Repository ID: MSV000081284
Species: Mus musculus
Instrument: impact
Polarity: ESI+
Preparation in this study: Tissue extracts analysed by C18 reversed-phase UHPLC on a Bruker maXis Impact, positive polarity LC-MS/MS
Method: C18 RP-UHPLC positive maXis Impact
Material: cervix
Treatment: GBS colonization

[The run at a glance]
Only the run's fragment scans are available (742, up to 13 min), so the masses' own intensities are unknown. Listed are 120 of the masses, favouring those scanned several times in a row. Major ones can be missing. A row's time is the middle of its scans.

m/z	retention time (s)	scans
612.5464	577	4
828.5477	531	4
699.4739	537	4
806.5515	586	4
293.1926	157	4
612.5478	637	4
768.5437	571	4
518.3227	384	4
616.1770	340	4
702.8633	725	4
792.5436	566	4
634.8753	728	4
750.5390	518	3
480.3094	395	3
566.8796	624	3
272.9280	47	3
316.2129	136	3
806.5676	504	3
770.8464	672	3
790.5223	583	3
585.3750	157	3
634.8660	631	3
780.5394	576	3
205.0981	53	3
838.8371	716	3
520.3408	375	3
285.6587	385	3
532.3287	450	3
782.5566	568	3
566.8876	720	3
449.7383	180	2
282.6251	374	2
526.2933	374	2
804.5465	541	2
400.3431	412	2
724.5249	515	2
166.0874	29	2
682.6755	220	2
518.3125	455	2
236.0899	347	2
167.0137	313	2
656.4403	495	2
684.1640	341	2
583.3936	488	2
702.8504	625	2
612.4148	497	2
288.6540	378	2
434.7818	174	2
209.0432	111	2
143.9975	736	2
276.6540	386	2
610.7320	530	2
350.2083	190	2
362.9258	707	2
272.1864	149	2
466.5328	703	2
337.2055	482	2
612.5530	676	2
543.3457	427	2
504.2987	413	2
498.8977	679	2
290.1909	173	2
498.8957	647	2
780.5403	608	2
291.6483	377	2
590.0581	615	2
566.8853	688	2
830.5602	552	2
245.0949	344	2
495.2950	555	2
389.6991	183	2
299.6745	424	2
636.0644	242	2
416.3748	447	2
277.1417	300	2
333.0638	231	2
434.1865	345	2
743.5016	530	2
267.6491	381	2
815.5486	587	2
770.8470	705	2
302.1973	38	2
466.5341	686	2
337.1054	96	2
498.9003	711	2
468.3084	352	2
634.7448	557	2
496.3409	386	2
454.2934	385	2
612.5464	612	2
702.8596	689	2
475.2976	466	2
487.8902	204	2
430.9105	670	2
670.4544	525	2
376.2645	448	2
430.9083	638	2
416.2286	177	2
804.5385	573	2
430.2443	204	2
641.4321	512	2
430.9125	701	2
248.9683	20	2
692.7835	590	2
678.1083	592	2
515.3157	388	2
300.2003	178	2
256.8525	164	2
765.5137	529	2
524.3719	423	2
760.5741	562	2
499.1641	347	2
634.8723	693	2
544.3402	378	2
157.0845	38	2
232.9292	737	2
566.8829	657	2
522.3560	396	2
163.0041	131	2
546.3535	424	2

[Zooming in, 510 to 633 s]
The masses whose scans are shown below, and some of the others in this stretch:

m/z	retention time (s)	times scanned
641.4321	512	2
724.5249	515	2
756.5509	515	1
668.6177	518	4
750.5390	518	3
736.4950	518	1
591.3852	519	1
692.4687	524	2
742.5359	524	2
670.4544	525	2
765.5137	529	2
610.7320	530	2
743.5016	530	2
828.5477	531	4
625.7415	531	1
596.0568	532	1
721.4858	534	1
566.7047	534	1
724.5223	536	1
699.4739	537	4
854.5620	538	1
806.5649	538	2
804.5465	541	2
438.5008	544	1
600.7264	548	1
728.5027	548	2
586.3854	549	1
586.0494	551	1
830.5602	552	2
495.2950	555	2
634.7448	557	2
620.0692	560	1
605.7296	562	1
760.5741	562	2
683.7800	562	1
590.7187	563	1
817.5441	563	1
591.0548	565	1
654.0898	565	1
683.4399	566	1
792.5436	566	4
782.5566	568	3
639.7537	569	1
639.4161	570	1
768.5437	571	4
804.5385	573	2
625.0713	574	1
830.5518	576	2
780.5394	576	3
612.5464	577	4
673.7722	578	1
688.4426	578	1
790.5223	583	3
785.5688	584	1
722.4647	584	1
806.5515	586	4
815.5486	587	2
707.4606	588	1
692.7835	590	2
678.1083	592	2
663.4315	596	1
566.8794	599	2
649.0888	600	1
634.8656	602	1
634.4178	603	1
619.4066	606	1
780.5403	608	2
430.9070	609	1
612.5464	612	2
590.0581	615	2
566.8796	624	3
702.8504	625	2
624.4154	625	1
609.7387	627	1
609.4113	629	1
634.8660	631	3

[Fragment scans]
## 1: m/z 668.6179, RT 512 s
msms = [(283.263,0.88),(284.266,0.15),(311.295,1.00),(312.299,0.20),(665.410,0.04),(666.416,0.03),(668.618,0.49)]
Ranked ion formulas (unconfirmed): C41H82NO5+ 0.66. Under C41H82NO5+: peaks explained: 311.295 C20H39O2+, 283.263 C18H35O2+. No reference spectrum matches.

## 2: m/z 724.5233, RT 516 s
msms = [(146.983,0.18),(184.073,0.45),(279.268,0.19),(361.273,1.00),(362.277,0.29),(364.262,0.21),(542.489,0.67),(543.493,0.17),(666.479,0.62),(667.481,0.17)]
Composition C41H75NO7P+; not identified further.

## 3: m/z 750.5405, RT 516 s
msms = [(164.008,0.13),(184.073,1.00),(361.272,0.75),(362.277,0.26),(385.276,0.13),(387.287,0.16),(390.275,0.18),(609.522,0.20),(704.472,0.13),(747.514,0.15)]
Ion formula probably C43H77NO7P+. A better scan would help confirm this.

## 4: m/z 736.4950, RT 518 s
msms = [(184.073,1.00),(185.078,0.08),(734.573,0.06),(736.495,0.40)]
Ion formula probably C41H71NO8P+. A better scan would help confirm this.
Peak formulas, by exact mass: m/z 736.495 precursor; m/z 184.073 C5H15NO4P+

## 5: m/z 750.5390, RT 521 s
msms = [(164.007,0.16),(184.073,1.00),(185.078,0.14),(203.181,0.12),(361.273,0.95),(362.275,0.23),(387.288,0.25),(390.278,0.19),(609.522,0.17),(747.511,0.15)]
Ion formula probably C41H78NNaO7P+. This ion alone may not settle the call.
Peak formulas, by exact mass: m/z 609.522 C39H70NaO3+ (C2H8NO4P lost); m/z 387.288 C23H40NaO3+; m/z 361.273 C21H38NaO3+; m/z 203.181 C15H23+

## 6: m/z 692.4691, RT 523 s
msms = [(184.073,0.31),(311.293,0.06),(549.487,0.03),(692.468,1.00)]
Ion formula probably C39H67NO7P+. A better scan would help confirm this.

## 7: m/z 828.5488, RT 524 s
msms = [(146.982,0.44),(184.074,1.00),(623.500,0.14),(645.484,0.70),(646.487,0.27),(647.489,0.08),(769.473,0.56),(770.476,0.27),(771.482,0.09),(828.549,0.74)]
No formula scored well. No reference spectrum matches. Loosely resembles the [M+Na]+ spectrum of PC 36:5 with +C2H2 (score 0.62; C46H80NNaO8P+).

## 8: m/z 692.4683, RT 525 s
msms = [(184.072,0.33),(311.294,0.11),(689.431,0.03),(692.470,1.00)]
Ion formula probably C39H67NO7P+. A better scan would help confirm this.

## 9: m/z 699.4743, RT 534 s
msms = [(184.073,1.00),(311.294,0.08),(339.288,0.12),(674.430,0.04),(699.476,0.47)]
Ion formula probably C37H68N2O8P+.

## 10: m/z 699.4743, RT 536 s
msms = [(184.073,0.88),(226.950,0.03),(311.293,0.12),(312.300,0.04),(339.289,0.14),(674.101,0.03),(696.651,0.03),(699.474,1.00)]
Ion formula probably C37H68N2O8P+.
Peak formulas, by exact mass: m/z 699.474 precursor; m/z 339.289 C21H39O3+; m/z 184.073 C5H15NO4P+

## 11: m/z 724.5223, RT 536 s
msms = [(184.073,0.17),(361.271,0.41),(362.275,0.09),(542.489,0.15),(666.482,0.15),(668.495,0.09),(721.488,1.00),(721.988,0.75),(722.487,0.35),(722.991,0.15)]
Ion formula probably C39H76NNaO7P+. This ion alone may not settle the call. Much of the strong signal is not assigned to this ion.

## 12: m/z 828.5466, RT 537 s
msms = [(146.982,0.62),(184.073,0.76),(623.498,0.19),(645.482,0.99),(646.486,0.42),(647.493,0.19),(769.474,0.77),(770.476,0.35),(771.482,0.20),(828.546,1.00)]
Precursor loses C3H9N to 769.474. No formula scored well. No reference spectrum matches.

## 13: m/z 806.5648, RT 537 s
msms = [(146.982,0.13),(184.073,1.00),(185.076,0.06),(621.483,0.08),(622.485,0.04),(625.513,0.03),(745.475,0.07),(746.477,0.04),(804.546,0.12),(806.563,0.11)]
Ion formula probably C46H79NO8P+. The selected precursor is its M+2 isotope peak.

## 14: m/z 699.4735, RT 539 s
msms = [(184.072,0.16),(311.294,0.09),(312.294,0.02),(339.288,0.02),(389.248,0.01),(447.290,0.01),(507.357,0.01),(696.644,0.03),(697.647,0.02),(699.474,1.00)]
Ion formula probably C37H68N2O8P+. A better scan would help confirm this.

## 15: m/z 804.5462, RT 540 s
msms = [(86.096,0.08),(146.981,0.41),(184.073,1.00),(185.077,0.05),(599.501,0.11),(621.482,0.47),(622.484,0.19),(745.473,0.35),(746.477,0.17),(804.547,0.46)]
Precursor loses C3H9N to 745.473. No formula scored well. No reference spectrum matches.

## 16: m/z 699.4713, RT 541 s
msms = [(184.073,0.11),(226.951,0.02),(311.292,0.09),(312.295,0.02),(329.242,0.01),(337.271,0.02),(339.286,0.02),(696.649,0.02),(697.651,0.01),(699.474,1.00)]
Ion formula probably C37H68N2O8P+. A better scan would help confirm this.

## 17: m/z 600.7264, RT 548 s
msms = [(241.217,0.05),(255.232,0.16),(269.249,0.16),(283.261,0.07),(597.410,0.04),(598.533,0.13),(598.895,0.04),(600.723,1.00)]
Reads as inorganic or metal-containing ion. A better scan would help confirm this.

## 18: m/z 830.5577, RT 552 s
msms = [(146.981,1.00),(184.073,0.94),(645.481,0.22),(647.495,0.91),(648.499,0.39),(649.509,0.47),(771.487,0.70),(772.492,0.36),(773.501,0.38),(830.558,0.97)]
Precursor loses C3H9N to 771.487. No formula scored well. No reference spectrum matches.

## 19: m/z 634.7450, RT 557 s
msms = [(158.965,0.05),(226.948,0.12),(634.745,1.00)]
Reads as inorganic or metal-containing ion. A better scan would help confirm this.

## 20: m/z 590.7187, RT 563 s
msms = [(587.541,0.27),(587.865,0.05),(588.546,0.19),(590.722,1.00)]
Reads as inorganic or metal-containing ion.

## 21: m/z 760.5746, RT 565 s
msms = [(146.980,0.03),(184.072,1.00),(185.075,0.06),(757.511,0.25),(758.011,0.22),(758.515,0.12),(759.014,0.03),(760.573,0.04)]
Ion formula probably C42H81NO8P+. The selected precursor is its M+2 isotope peak.

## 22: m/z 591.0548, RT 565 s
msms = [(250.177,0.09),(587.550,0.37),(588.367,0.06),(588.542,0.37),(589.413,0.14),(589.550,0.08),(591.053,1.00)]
Reads as inorganic or metal-containing ion.

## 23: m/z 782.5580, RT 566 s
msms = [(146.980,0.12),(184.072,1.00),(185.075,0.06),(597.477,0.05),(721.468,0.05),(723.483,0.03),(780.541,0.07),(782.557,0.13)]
Ion formula probably C42H80NNaO8P+. The selected precursor is its M+2 isotope peak.

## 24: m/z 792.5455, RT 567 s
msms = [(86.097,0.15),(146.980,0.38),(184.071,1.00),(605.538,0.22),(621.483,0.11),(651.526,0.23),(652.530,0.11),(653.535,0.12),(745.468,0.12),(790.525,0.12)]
Precursor loses C2H8NO4P to 651.526. No formula scored well. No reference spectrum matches.

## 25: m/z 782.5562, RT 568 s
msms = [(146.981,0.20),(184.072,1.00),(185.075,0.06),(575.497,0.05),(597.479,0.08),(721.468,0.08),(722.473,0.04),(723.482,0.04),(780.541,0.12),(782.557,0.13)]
Ion formula probably C42H80NNaO8P+. The selected precursor is its M+2 isotope peak.

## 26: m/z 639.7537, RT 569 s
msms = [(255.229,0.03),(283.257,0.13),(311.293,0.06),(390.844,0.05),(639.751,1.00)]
Reads as inorganic or metal-containing ion. A better scan would help confirm this.

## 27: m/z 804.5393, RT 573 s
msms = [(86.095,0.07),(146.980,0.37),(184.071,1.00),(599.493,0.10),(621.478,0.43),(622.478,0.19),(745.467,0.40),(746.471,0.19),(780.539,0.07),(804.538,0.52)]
Ion formula probably C42H79NO11P+. This ion alone may not settle the call.
Peak formulas, by exact mass: m/z 804.538 precursor; m/z 745.467 C39H70O11P+ (C3H9N lost); m/z 621.478 C37H65O7+ (C5H14NO4P lost); m/z 599.493 C35H67O7+; m/z 146.980 C3HNO6+•

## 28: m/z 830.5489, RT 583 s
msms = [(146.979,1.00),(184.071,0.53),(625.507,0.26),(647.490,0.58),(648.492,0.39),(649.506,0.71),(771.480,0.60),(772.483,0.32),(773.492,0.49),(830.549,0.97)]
Precursor loses C3H9N to 771.480. No formula scored well. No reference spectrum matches.

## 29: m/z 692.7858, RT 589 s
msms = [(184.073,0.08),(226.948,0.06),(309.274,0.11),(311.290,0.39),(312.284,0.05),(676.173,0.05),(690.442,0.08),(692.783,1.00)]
Reads as inorganic or metal-containing ion. A better scan would help confirm this.

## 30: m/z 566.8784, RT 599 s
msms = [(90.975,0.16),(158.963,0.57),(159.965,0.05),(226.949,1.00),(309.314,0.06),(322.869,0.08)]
Reads as inorganic or metal-containing ion.

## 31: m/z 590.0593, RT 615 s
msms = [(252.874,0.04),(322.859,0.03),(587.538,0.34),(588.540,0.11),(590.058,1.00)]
Reads as inorganic or metal-containing ion.

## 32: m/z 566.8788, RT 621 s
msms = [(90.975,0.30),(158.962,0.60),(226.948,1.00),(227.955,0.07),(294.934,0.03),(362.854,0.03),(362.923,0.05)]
Reads as inorganic or metal-containing ion.

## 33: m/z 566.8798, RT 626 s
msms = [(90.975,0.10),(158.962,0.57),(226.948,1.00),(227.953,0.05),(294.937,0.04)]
Reads as inorganic or metal-containing ion.

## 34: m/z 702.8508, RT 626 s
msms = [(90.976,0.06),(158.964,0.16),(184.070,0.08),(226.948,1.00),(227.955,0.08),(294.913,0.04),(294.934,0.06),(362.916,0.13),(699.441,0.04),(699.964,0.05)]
Likely salt cluster ion: C7H14O21P2Na9+.

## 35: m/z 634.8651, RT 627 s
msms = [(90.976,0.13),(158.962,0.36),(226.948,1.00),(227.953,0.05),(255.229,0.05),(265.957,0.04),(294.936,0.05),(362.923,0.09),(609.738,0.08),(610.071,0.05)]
Reads as inorganic or metal-containing ion.

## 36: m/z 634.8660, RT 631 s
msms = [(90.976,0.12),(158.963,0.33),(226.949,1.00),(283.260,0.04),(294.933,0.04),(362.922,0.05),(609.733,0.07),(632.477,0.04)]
Reads as inorganic or metal-containing ion.

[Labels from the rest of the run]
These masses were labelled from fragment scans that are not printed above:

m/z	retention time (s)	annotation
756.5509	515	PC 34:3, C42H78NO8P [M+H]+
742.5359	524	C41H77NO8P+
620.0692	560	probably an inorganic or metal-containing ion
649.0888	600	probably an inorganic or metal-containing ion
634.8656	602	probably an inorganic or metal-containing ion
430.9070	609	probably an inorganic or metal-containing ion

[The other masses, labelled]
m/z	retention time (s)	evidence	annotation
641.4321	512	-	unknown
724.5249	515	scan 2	probably C41H75NO7P+
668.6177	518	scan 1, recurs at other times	unknown (perhaps background, or a peak's tail)
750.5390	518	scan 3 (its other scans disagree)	tentatively C43H77NO7P+
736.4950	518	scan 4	tentatively C41H71NO8P+
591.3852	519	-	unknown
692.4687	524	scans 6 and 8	tentatively C39H67NO7P+
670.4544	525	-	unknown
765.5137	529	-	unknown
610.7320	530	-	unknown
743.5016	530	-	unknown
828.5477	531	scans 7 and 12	unknown
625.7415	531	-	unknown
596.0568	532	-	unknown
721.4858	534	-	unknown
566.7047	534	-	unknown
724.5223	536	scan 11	tentatively C39H76NNaO7P+ (the spectrum may be mixed)
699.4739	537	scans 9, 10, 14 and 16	tentatively C37H68N2O8P+
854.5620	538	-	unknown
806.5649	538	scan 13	perhaps an isotope peak of C46H79NO8P+
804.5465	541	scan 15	unknown
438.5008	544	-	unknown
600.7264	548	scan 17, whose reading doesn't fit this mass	unknown
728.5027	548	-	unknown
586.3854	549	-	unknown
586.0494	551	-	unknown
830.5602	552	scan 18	unknown
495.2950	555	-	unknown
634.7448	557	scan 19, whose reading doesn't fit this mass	unknown
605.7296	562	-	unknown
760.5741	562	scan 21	perhaps an isotope peak of C42H81NO8P+
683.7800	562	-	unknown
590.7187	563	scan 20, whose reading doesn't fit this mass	unknown
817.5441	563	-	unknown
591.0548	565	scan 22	probably an inorganic or metal-containing ion
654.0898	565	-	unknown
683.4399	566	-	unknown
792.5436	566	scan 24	unknown
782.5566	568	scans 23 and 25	perhaps an isotope peak of C42H80NNaO8P+
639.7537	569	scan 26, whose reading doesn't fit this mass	unknown
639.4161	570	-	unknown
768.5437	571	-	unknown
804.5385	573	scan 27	tentatively C42H79NO11P+
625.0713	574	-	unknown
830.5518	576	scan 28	unknown
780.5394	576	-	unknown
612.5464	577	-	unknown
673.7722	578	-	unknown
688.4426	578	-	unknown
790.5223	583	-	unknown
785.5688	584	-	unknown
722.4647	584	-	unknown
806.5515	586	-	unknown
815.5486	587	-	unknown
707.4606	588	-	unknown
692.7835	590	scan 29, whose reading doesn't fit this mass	unknown
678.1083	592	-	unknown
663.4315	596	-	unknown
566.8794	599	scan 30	probably an inorganic or metal-containing ion
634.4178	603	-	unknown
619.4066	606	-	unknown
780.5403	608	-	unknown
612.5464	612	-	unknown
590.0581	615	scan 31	probably an inorganic or metal-containing ion
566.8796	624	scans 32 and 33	probably an inorganic or metal-containing ion
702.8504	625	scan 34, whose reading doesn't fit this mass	unknown
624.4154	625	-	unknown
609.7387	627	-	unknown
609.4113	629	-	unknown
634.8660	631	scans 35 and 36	probably an inorganic or metal-containing ion